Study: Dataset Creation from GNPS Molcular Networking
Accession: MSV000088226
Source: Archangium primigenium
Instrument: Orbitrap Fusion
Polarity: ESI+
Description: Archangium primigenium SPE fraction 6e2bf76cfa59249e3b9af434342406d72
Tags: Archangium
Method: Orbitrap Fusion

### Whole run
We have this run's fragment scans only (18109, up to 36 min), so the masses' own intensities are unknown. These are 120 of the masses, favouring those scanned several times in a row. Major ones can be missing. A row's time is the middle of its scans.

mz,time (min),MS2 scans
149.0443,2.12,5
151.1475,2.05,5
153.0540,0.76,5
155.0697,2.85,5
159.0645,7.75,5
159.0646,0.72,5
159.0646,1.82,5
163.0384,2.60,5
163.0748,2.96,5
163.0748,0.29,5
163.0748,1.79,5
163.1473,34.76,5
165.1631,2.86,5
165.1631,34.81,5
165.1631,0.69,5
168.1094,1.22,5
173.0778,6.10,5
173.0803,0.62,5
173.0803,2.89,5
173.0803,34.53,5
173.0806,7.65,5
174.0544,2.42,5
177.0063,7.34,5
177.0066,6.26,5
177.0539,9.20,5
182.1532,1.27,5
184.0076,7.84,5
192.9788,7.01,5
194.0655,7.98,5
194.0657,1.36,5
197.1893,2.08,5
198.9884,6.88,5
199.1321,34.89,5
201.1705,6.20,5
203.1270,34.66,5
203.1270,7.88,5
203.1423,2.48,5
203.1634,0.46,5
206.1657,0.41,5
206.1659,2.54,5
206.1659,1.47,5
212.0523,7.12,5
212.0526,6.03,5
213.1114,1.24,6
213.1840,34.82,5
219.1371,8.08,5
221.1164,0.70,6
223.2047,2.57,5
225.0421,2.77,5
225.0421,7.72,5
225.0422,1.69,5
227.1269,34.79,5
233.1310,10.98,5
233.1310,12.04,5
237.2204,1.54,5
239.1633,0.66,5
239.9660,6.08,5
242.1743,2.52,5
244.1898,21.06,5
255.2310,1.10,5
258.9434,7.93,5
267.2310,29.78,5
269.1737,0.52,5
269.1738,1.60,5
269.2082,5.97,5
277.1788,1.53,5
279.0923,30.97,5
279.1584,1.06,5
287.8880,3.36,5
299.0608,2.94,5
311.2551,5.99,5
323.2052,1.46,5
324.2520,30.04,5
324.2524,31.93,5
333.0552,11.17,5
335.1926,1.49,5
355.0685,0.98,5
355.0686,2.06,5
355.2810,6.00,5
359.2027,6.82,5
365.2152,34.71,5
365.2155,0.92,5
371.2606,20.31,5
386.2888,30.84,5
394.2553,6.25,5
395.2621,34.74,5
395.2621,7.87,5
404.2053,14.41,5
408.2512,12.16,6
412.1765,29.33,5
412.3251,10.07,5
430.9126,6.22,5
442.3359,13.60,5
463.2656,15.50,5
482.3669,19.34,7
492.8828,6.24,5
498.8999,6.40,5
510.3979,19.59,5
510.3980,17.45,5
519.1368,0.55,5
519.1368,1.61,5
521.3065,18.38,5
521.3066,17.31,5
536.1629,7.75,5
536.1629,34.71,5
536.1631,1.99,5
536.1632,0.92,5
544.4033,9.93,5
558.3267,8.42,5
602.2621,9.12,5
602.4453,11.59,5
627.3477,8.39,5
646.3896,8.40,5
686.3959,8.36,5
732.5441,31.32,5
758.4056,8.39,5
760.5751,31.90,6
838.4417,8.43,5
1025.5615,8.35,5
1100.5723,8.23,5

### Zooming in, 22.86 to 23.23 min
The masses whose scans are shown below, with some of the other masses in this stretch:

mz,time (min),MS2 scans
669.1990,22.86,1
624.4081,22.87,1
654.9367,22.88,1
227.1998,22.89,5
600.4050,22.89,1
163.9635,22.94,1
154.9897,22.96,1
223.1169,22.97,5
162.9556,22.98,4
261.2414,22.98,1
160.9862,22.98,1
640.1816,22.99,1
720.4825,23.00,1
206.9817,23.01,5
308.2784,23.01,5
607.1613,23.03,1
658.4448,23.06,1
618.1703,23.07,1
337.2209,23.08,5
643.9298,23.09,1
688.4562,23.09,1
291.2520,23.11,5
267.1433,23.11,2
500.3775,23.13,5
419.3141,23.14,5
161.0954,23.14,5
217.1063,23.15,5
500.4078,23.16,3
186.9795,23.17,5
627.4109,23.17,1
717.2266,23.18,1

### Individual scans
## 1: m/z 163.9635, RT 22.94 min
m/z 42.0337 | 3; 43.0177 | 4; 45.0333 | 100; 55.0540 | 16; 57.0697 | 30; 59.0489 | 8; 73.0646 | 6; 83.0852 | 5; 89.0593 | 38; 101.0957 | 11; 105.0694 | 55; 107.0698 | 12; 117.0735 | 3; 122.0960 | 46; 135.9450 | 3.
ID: Not annotated.

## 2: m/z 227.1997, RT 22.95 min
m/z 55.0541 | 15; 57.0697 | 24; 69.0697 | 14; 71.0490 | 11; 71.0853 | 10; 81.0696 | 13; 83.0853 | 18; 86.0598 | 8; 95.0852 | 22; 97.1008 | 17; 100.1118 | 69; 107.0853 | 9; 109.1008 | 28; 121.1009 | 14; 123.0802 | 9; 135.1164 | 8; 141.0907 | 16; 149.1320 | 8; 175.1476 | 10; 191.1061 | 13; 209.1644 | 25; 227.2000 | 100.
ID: Likely formula C14H26O2 ([M+H]+, ion C14H27O2+). (p = 0.96).
Peak assignments: m/z 55.0541 C4H7+ (C10H20O2 lost) | m/z 57.0697 C4H9+ (C10H18O2 lost) | m/z 69.0697 C5H9+ (C9H18O2 lost) | m/z 71.0490 C4H7O+ (C10H20O lost) | m/z 71.0853 C5H11+ (C9H16O2 lost) | m/z 81.0696 C6H9+ (C8H18O2 lost) | m/z 83.0853 C6H11+ (C8H16O2 lost) | m/z 95.0852 C7H11+ (C7H16O2 lost) | m/z 97.1008 C7H13+ (C7H14O2 lost) | m/z 107.0853 C8H11+ | m/z 109.1008 C8H13+ (C6H14O2 lost) | m/z 121.1009 C9H13+ | m/z 123.0802 C8H11O+ | m/z 141.0907 C8H13O2+ (C6H14 lost) | m/z 149.1320 C11H17+ | m/z 175.1476 C13H19+ | m/z 227.2000 precursor

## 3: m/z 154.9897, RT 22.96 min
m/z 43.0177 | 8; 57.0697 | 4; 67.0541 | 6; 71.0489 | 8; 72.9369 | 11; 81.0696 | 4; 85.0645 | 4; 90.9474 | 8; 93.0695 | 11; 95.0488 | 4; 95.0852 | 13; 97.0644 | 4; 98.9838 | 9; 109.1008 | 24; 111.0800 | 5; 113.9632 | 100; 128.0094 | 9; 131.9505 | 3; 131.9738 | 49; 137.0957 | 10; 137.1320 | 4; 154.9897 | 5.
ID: Likely iron adduct ion: FeC4H7N2O+. (p = 0.95)

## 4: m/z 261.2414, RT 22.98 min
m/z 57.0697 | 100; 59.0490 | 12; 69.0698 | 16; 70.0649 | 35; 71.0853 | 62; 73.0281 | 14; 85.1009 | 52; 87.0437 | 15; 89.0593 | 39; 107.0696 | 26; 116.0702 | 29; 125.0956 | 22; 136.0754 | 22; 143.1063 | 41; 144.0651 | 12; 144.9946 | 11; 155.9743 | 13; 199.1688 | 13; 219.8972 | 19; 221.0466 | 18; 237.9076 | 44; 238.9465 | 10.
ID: By mass alone: 107.0696 C4H11O3+, 89.0593 C4H9O2+, 85.1009 C6H13+, 71.0853 C5H11+, 59.0490 C3H7O+, 57.0697 C4H9+. Possible markers: 89.0593 (polyethylene glycol unit).

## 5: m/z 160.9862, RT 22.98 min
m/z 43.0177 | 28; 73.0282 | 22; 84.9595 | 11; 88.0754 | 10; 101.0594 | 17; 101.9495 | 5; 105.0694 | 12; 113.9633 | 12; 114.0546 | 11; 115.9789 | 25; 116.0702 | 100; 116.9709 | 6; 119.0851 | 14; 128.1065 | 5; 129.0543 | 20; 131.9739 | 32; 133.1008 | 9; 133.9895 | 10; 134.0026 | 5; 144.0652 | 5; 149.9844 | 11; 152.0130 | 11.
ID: Unknown.

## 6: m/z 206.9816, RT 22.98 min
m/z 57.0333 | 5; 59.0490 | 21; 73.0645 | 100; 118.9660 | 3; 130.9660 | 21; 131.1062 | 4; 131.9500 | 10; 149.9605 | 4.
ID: Losses from the precursor: C2H5NO2 to 131.9500.

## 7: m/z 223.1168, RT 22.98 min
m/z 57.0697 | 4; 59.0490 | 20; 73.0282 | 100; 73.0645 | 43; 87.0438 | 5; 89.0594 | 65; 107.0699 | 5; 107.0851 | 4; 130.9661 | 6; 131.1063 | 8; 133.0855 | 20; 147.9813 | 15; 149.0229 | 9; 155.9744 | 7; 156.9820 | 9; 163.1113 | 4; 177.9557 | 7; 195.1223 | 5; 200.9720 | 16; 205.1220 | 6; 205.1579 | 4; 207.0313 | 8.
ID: Tentatively 2-[2-[2-(2-hydroxyethoxy)ethoxy]ethoxy]ethyl formate, O=COCCOCCOCCOCCO (C9H18O6, [M+H]+). (p = 0.50).
Peak assignments: m/z 57.0697 C4H9+ (C5H10O6 lost) | m/z 59.0490 C3H7O+ (C6H12O5 lost) | m/z 73.0282 C3H5O2+ (C6H14O4 lost) | m/z 73.0645 C4H9O+ (C5H10O5 lost) | m/z 87.0438 C4H7O2+ (C5H12O4 lost) | m/z 89.0594 C4H9O2+ (C5H10O4 lost) | m/z 107.0699 C4H11O3+ (C5H8O3 lost) | m/z 107.0851 C8H11+ | m/z 131.1063 C7H15O2+ (C2H4O4 lost) | m/z 195.1223 C8H19O5+ (CO lost)
Possible structures for C9H18O6 [M+H]+ (probability): 2-[2-[2-(2-hydroxyethoxy)ethoxy]ethoxy]ethyl formate, O=COCCOCCOCCOCCO (50%) | none of these (50%)

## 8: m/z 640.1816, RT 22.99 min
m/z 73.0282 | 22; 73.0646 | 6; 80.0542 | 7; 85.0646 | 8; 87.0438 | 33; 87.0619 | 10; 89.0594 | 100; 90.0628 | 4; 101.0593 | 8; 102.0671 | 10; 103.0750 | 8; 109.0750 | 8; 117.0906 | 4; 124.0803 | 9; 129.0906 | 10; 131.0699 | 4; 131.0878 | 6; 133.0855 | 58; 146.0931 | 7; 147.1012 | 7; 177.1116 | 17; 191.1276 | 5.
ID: By mass alone: 147.1012 C7H15O3+, 129.0906 C7H13O2+, 103.0750 C5H11O2+, 101.0593 C5H9O2+, 89.0594 C4H9O2+, 87.0438 C4H7O2+, 85.0646 C5H9O+, 73.0646 C4H9O+, 73.0282 C3H5O2+. Possible markers: 89.0594 (polyethylene glycol unit).

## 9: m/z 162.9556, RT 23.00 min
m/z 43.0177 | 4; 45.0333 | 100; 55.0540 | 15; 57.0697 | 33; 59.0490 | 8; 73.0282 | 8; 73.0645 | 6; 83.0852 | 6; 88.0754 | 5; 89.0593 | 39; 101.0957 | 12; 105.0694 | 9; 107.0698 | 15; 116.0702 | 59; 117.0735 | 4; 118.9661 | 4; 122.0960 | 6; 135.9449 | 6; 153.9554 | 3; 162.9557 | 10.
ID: No annotation.

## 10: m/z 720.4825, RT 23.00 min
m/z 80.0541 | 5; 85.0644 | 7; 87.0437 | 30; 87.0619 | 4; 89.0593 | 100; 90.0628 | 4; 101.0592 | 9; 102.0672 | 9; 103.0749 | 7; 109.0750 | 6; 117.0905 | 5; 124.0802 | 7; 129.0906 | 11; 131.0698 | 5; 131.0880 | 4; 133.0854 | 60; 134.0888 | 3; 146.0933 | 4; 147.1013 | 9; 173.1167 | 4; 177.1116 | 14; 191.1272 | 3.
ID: By mass alone: 147.1013 C7H15O3+, 131.0698 C6H11O3+, 129.0906 C7H13O2+, 103.0749 C5H11O2+, 101.0592 C5H9O2+, 89.0593 C4H9O2+, 87.0437 C4H7O2+, 85.0644 C5H9O+. Possible markers: 89.0593 (polyethylene glycol unit).

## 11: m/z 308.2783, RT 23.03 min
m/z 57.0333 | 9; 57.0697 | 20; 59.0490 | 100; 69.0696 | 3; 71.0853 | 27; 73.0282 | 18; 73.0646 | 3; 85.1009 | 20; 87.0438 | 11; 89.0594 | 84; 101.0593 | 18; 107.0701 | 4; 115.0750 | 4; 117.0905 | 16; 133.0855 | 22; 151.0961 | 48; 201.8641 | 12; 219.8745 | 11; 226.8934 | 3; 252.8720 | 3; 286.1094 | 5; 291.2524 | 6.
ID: [M+NH4]+ of C16H34O4; a weak lead is 2-[2-(2-decoxyethoxy)ethoxy]ethanol, CCCCCCCCCCOCCOCCOCCO or something close to it. (p = 0.51). Likely class: Organooxygen compounds.
Peak assignments: m/z 57.0333 C3H5O+ | m/z 57.0697 C4H9+ | m/z 59.0490 C3H7O+ | m/z 71.0853 C5H11+ | m/z 73.0282 C3H5O2+ | m/z 85.1009 C6H13+ | m/z 87.0438 C4H7O2+ | m/z 101.0593 C5H9O2+ | m/z 115.0750 C6H11O2+ | m/z 117.0905 C6H13O2+ | m/z 151.0961 C6H15O4+ (C10H23N lost) | m/z 291.2524 C16H35O4+ (NH3 lost)
Possible structures for C16H34O4 [M+NH4]+ (probability): 2-[2-(2-decoxyethoxy)ethoxy]ethanol, CCCCCCCCCCOCCOCCOCCO (14%) | none of these (86%)

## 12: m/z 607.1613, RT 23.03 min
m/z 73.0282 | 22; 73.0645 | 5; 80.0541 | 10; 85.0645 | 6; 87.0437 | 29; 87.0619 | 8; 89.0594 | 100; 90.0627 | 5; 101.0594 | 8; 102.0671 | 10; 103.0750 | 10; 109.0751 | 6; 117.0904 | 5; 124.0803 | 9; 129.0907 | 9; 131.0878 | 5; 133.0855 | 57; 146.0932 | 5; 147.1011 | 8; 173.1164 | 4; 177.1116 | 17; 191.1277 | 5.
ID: Ion formula probably C26H32NaO15+. (p = 0.56).
Peak assignments: m/z 73.0282 C3H5O2+ | m/z 73.0645 C4H9O+ | m/z 85.0645 C5H9O+ | m/z 87.0437 C4H7O2+ | m/z 89.0594 C4H9O2+ | m/z 101.0594 C5H9O2+ | m/z 103.0750 C5H11O2+ | m/z 117.0904 C6H13O2+ | m/z 129.0907 C7H13O2+ | m/z 147.1011 C7H15O3+ | m/z 173.1164 C9H17O3+ | m/z 177.1116 C8H17O4+ | m/z 191.1277 C9H19O4+

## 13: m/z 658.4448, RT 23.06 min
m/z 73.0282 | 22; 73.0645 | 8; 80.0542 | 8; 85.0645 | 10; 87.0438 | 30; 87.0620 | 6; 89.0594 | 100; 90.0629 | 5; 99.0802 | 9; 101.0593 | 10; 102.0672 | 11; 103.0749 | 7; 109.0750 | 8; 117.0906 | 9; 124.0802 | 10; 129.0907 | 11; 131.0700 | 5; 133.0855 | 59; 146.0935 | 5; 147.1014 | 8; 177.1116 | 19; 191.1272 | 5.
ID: By mass alone: 147.1014 C7H15O3+, 129.0907 C7H13O2+, 117.0906 C6H13O2+, 103.0749 C5H11O2+, 101.0593 C5H9O2+, 99.0802 C6H11O+, 89.0594 C4H9O2+, 87.0438 C4H7O2+, 85.0645 C5H9O+, 73.0645 C4H9O+, 73.0282 C3H5O2+. Possible markers: 89.0594 (polyethylene glycol unit).

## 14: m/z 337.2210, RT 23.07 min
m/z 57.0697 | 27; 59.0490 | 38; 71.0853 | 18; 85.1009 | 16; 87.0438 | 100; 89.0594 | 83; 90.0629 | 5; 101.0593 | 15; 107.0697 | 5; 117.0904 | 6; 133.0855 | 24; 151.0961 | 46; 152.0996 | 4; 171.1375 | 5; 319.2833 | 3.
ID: Likely formula C16H32O7 ([M+H]+, ion C16H33O7+). (p = 0.88).
Peak assignments: m/z 57.0697 C4H9+ | m/z 59.0490 C3H7O+ | m/z 71.0853 C5H11+ | m/z 85.1009 C6H13+ | m/z 87.0438 C4H7O2+ | m/z 89.0594 C4H9O2+ | m/z 101.0593 C5H9O2+ | m/z 107.0697 C4H11O3+ | m/z 117.0904 C6H13O2+ | m/z 151.0961 C6H15O4+ (C10H18O3 lost) | m/z 171.1375 C10H19O2+ (C6H14O5 lost)

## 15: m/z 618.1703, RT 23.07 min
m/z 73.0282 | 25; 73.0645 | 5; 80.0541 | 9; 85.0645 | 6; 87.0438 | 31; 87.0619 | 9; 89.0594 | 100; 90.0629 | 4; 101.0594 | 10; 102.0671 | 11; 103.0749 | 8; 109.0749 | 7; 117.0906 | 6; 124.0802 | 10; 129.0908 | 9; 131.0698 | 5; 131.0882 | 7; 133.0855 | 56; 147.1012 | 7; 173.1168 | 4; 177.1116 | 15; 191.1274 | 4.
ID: Candidate ion formulas, none certain: C18H36NO22+, score 0.86. Top candidate: [M+NH4]+ of C18H32O22. If C18H36NO22+: fragments: 191.1274 C9H19O4+, 177.1116 C8H17O4+, 147.1012 C7H15O3+, 131.0698 C6H11O3+, 129.0908 C7H13O2+, 117.0906 C6H13O2+, 103.0749 C5H11O2+, 101.0594 C5H9O2+, 89.0594 C4H9O2+, 87.0438 C4H7O2+, 85.0645 C5H9O+, 73.0645 C4H9O+, 73.0282 C3H5O2+.

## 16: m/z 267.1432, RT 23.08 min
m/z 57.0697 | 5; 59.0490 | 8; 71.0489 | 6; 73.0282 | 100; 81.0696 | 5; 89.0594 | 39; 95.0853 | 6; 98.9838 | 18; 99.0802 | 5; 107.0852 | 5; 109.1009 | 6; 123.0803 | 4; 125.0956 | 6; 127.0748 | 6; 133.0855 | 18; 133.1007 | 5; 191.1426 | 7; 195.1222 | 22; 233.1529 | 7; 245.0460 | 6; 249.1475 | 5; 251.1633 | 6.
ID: Likely formula C11H22O7 ([M+H]+, ion C11H23O7+). (p = 0.81).
Peak assignments: m/z 57.0697 C4H9+ | m/z 59.0490 C3H7O+ | m/z 71.0489 C4H7O+ (C7H16O6 lost) | m/z 73.0282 C3H5O2+ (C8H18O5 lost) | m/z 81.0696 C6H9+ | m/z 89.0594 C4H9O2+ (C7H14O5 lost) | m/z 95.0853 C7H11+ | m/z 99.0802 C6H11O+ (C5H12O6 lost) | m/z 107.0852 C8H11+ | m/z 109.1009 C8H13+ | m/z 123.0803 C8H11O+ | m/z 125.0956 C8H13O+ | m/z 127.0748 C7H11O2+ | m/z 195.1222 C8H19O5+ (C3H4O2 lost)

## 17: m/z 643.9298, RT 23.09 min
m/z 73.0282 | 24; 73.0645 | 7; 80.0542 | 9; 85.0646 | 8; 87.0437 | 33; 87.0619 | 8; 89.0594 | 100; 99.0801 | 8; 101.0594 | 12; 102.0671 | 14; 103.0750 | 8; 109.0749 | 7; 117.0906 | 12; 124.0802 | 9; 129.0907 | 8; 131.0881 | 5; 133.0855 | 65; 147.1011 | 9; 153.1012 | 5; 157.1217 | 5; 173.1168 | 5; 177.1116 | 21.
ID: By mass alone: 173.1168 C9H17O3+, 147.1011 C7H15O3+, 129.0907 C7H13O2+, 117.0906 C6H13O2+, 103.0750 C5H11O2+, 101.0594 C5H9O2+, 99.0801 C6H11O+, 89.0594 C4H9O2+, 87.0437 C4H7O2+, 85.0646 C5H9O+, 73.0645 C4H9O+, 73.0282 C3H5O2+. Possible markers: 89.0594 (polyethylene glycol unit).

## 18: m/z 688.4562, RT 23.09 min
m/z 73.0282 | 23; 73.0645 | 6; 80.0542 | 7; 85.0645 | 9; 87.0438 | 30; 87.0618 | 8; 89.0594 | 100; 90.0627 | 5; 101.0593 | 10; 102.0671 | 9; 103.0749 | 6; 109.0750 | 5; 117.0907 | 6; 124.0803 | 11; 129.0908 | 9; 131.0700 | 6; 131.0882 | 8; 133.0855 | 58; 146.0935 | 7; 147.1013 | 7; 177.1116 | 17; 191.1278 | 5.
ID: By mass alone: 147.1013 C7H15O3+, 131.0700 C6H11O3+, 129.0908 C7H13O2+, 117.0907 C6H13O2+, 103.0749 C5H11O2+, 101.0593 C5H9O2+, 89.0594 C4H9O2+, 87.0438 C4H7O2+, 85.0645 C5H9O+, 73.0645 C4H9O+, 73.0282 C3H5O2+. Possible markers: 89.0594 (polyethylene glycol unit).

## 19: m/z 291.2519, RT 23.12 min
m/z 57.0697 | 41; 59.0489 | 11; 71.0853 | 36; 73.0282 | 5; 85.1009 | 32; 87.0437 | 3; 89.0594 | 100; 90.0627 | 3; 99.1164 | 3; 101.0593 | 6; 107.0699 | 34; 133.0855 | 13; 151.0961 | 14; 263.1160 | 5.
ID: [M+H]+ of C16H34O4; a weak lead is 2-[2-(2-decoxyethoxy)ethoxy]ethanol, CCCCCCCCCCOCCOCCOCCO or something close to it. (p = 0.55). Likely class: Organooxygen compounds.
Peak assignments: m/z 57.0697 C4H9+ | m/z 59.0489 C3H7O+ | m/z 71.0853 C5H11+ | m/z 73.0282 C3H5O2+ | m/z 85.1009 C6H13+ | m/z 101.0593 C5H9O2+ | m/z 107.0699 C4H11O3+ (C12H24O lost) | m/z 151.0961 C6H15O4+ (C10H20 lost)

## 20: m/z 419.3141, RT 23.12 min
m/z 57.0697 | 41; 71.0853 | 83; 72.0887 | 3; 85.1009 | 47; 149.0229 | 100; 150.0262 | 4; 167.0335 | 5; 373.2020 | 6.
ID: Candidate ion formulas, none certain: C26H43O4+, score 0.77. If C26H43O4+: peaks explained: 167.0335 C8H7O4+, 149.0229 C8H5O3+, 85.1009 C6H13+, 71.0853 C5H11+, 57.0697 C4H9+. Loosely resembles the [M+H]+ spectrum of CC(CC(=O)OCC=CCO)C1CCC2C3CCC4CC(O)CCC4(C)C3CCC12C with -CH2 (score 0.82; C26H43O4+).

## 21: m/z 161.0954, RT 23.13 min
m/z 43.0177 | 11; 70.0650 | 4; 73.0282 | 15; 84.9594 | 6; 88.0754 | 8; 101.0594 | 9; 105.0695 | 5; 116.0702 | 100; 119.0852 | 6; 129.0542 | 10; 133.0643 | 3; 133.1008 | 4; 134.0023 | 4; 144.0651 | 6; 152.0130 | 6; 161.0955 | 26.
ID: Ion formula probably C11H13O+. Possibly formed in the source. Much of the strong signal is not assigned to this ion.

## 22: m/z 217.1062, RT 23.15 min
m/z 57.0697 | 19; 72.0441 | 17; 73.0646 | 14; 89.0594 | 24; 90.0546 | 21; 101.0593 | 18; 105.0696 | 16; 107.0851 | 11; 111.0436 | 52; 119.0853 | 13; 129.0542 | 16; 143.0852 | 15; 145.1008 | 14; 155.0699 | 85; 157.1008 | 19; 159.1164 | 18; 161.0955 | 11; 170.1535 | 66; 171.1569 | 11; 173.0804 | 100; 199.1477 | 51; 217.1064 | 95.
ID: Ion formula probably C10H17O5+. (p = 0.72).
Peak assignments: m/z 57.0697 C4H9+ (C6H8O5 lost) | m/z 73.0646 C4H9O+ (C6H8O4 lost) | m/z 89.0594 C4H9O2+ (C6H8O3 lost) | m/z 101.0593 C5H9O2+ (C5H8O3 lost) | m/z 105.0696 C8H9+ | m/z 107.0851 C8H11+ (C2H6O5 lost) | m/z 111.0436 C6H7O2+ (C4H10O3 lost) | m/z 119.0853 C9H11+ | m/z 129.0542 C6H9O3+ (C4H8O2 lost) | m/z 155.0699 C8H11O3+ (C2H6O2 lost) | m/z 173.0804 C8H13O4+ (C2H4O lost) | m/z 217.1064 precursor

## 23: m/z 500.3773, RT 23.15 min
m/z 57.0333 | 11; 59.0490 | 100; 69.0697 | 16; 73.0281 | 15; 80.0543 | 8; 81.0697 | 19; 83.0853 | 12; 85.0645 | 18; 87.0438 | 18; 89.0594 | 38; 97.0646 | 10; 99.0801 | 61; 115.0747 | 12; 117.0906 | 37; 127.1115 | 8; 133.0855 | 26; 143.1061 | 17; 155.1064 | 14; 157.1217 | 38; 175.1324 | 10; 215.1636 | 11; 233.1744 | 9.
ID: [M+NH4]+ of C24H50O9; a weak lead is PPG (8), CC(O)COC(C)COC(C)COC(C)COC(C)COC(C)COC(C)COC(C)CO or something close to it. (p = 0.55). Likely class: Organooxygen compounds.
Peak assignments: m/z 57.0333 C3H5O+ | m/z 59.0490 C3H7O+ | m/z 69.0697 C5H9+ | m/z 73.0281 C3H5O2+ | m/z 81.0697 C6H9+ | m/z 83.0853 C6H11+ | m/z 85.0645 C5H9O+ | m/z 87.0438 C4H7O2+ | m/z 89.0594 C4H9O2+ | m/z 97.0646 C6H9O+ | m/z 99.0801 C6H11O+ | m/z 115.0747 C6H11O2+ | m/z 117.0906 C6H13O2+ | m/z 127.1115 C8H15O+ | m/z 143.1061 C8H15O2+ | m/z 155.1064 C9H15O2+ | m/z 157.1217 C9H17O2+ | m/z 175.1324 C9H19O3+ | m/z 215.1636 C12H23O3+ | m/z 233.1744 C12H25O4+

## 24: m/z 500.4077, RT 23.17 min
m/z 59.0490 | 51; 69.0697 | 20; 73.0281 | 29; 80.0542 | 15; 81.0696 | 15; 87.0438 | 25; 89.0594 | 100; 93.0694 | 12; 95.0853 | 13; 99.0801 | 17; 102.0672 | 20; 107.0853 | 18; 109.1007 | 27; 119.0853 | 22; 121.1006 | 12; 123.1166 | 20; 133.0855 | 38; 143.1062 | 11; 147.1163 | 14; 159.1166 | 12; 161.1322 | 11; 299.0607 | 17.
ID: Likely formula C32H50O3 ([M+NH4]+, ion C32H54NO3+). (p = 0.86).
Peak assignments: m/z 59.0490 C3H7O+ | m/z 69.0697 C5H9+ | m/z 73.0281 C3H5O2+ | m/z 81.0696 C6H9+ | m/z 87.0438 C4H7O2+ | m/z 93.0694 C7H9+ | m/z 95.0853 C7H11+ | m/z 99.0801 C6H11O+ | m/z 107.0853 C8H11+ | m/z 109.1007 C8H13+ | m/z 119.0853 C9H11+ | m/z 121.1006 C9H13+ | m/z 123.1166 C9H15+ | m/z 143.1062 C8H15O2+ | m/z 147.1163 C11H15+ | m/z 159.1166 C12H15+ | m/z 161.1322 C12H17+

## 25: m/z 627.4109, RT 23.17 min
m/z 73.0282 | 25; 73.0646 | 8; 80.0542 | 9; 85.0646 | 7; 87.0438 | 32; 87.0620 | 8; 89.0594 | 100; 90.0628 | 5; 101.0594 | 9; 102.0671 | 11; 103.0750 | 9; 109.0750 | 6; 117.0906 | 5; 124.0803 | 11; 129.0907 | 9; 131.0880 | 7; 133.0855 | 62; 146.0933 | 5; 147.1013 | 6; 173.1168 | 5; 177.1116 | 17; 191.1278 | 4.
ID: By mass alone: 173.1168 C9H17O3+, 147.1013 C7H15O3+, 129.0907 C7H13O2+, 117.0906 C6H13O2+, 103.0750 C5H11O2+, 101.0594 C5H9O2+, 89.0594 C4H9O2+, 87.0438 C4H7O2+, 85.0646 C5H9O+, 73.0646 C4H9O+, 73.0282 C3H5O2+. Possible markers: 89.0594 (polyethylene glycol unit).

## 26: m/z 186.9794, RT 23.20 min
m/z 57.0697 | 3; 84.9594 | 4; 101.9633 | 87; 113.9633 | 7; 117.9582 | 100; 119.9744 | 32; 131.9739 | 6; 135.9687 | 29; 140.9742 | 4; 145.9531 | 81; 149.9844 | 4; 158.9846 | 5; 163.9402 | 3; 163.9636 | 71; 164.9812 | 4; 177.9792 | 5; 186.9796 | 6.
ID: Likely inorganic or metal-containing ion. (p = 0.80)

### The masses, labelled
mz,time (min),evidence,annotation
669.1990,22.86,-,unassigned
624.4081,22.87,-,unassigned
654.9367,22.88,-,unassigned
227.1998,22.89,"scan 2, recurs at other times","probably C14H26O2 [M+H]+ (perhaps background, or a peak's tail)"
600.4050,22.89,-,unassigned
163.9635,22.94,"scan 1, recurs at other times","unassigned (perhaps background, or a peak's tail)"
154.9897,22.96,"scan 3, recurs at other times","probably an iron adduct ion (perhaps background, or a peak's tail)"
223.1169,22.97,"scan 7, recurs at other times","tentatively 2-[2-[2-(2-hydroxyethoxy)ethoxy]ethoxy]ethyl formate, C9H18O6 [M+H]+, usually a lab contaminant (perhaps background, or a peak's tail)"
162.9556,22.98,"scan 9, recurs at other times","unassigned (perhaps background, or a peak's tail)"
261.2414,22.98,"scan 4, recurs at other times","unassigned (perhaps background, or a peak's tail)"
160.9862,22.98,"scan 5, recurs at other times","unassigned (perhaps background, or a peak's tail)"
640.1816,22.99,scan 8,unassigned
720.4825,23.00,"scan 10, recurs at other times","unassigned (perhaps background, or a peak's tail)"
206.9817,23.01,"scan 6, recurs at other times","unassigned (perhaps background, or a peak's tail)"
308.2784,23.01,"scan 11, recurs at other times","tentatively 2-[2-(2-decoxyethoxy)ethoxy]ethanol or an isomer, C16H34O4 [M+NH4]+, usually a lab contaminant (perhaps background, or a peak's tail)"
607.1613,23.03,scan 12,tentatively C26H32NaO15+
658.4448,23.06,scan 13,unassigned
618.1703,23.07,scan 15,unassigned
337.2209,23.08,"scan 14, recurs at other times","probably C16H32O7 [M+H]+ (perhaps background, or a peak's tail)"
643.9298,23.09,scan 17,unassigned
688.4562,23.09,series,"likely an ethoxylated polymer, one of a series 44.026 Da apart in neutral mass"
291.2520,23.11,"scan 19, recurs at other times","tentatively 2-[2-(2-decoxyethoxy)ethoxy]ethanol or an isomer, C16H34O4 [M+H]+, usually a lab contaminant (perhaps background, or a peak's tail)"
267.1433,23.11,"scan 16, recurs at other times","probably C11H22O7 [M+H]+ (perhaps background, or a peak's tail)"
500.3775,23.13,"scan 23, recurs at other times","tentatively PPG (8) or an isomer, C24H50O9 [M+NH4]+, usually a lab contaminant (perhaps background, or a peak's tail)"
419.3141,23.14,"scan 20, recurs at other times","unassigned (perhaps background, or a peak's tail)"
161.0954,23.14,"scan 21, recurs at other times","tentatively C11H13O+ (the spectrum may be mixed) (perhaps background, or a peak's tail)"
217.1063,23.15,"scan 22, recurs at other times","tentatively C10H17O5+ (perhaps background, or a peak's tail)"
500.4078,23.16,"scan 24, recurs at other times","probably C32H50O3 [M+NH4]+ (perhaps background, or a peak's tail)"
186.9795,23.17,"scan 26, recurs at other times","probably an inorganic or metal-containing ion (perhaps background, or a peak's tail)"
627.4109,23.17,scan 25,unassigned
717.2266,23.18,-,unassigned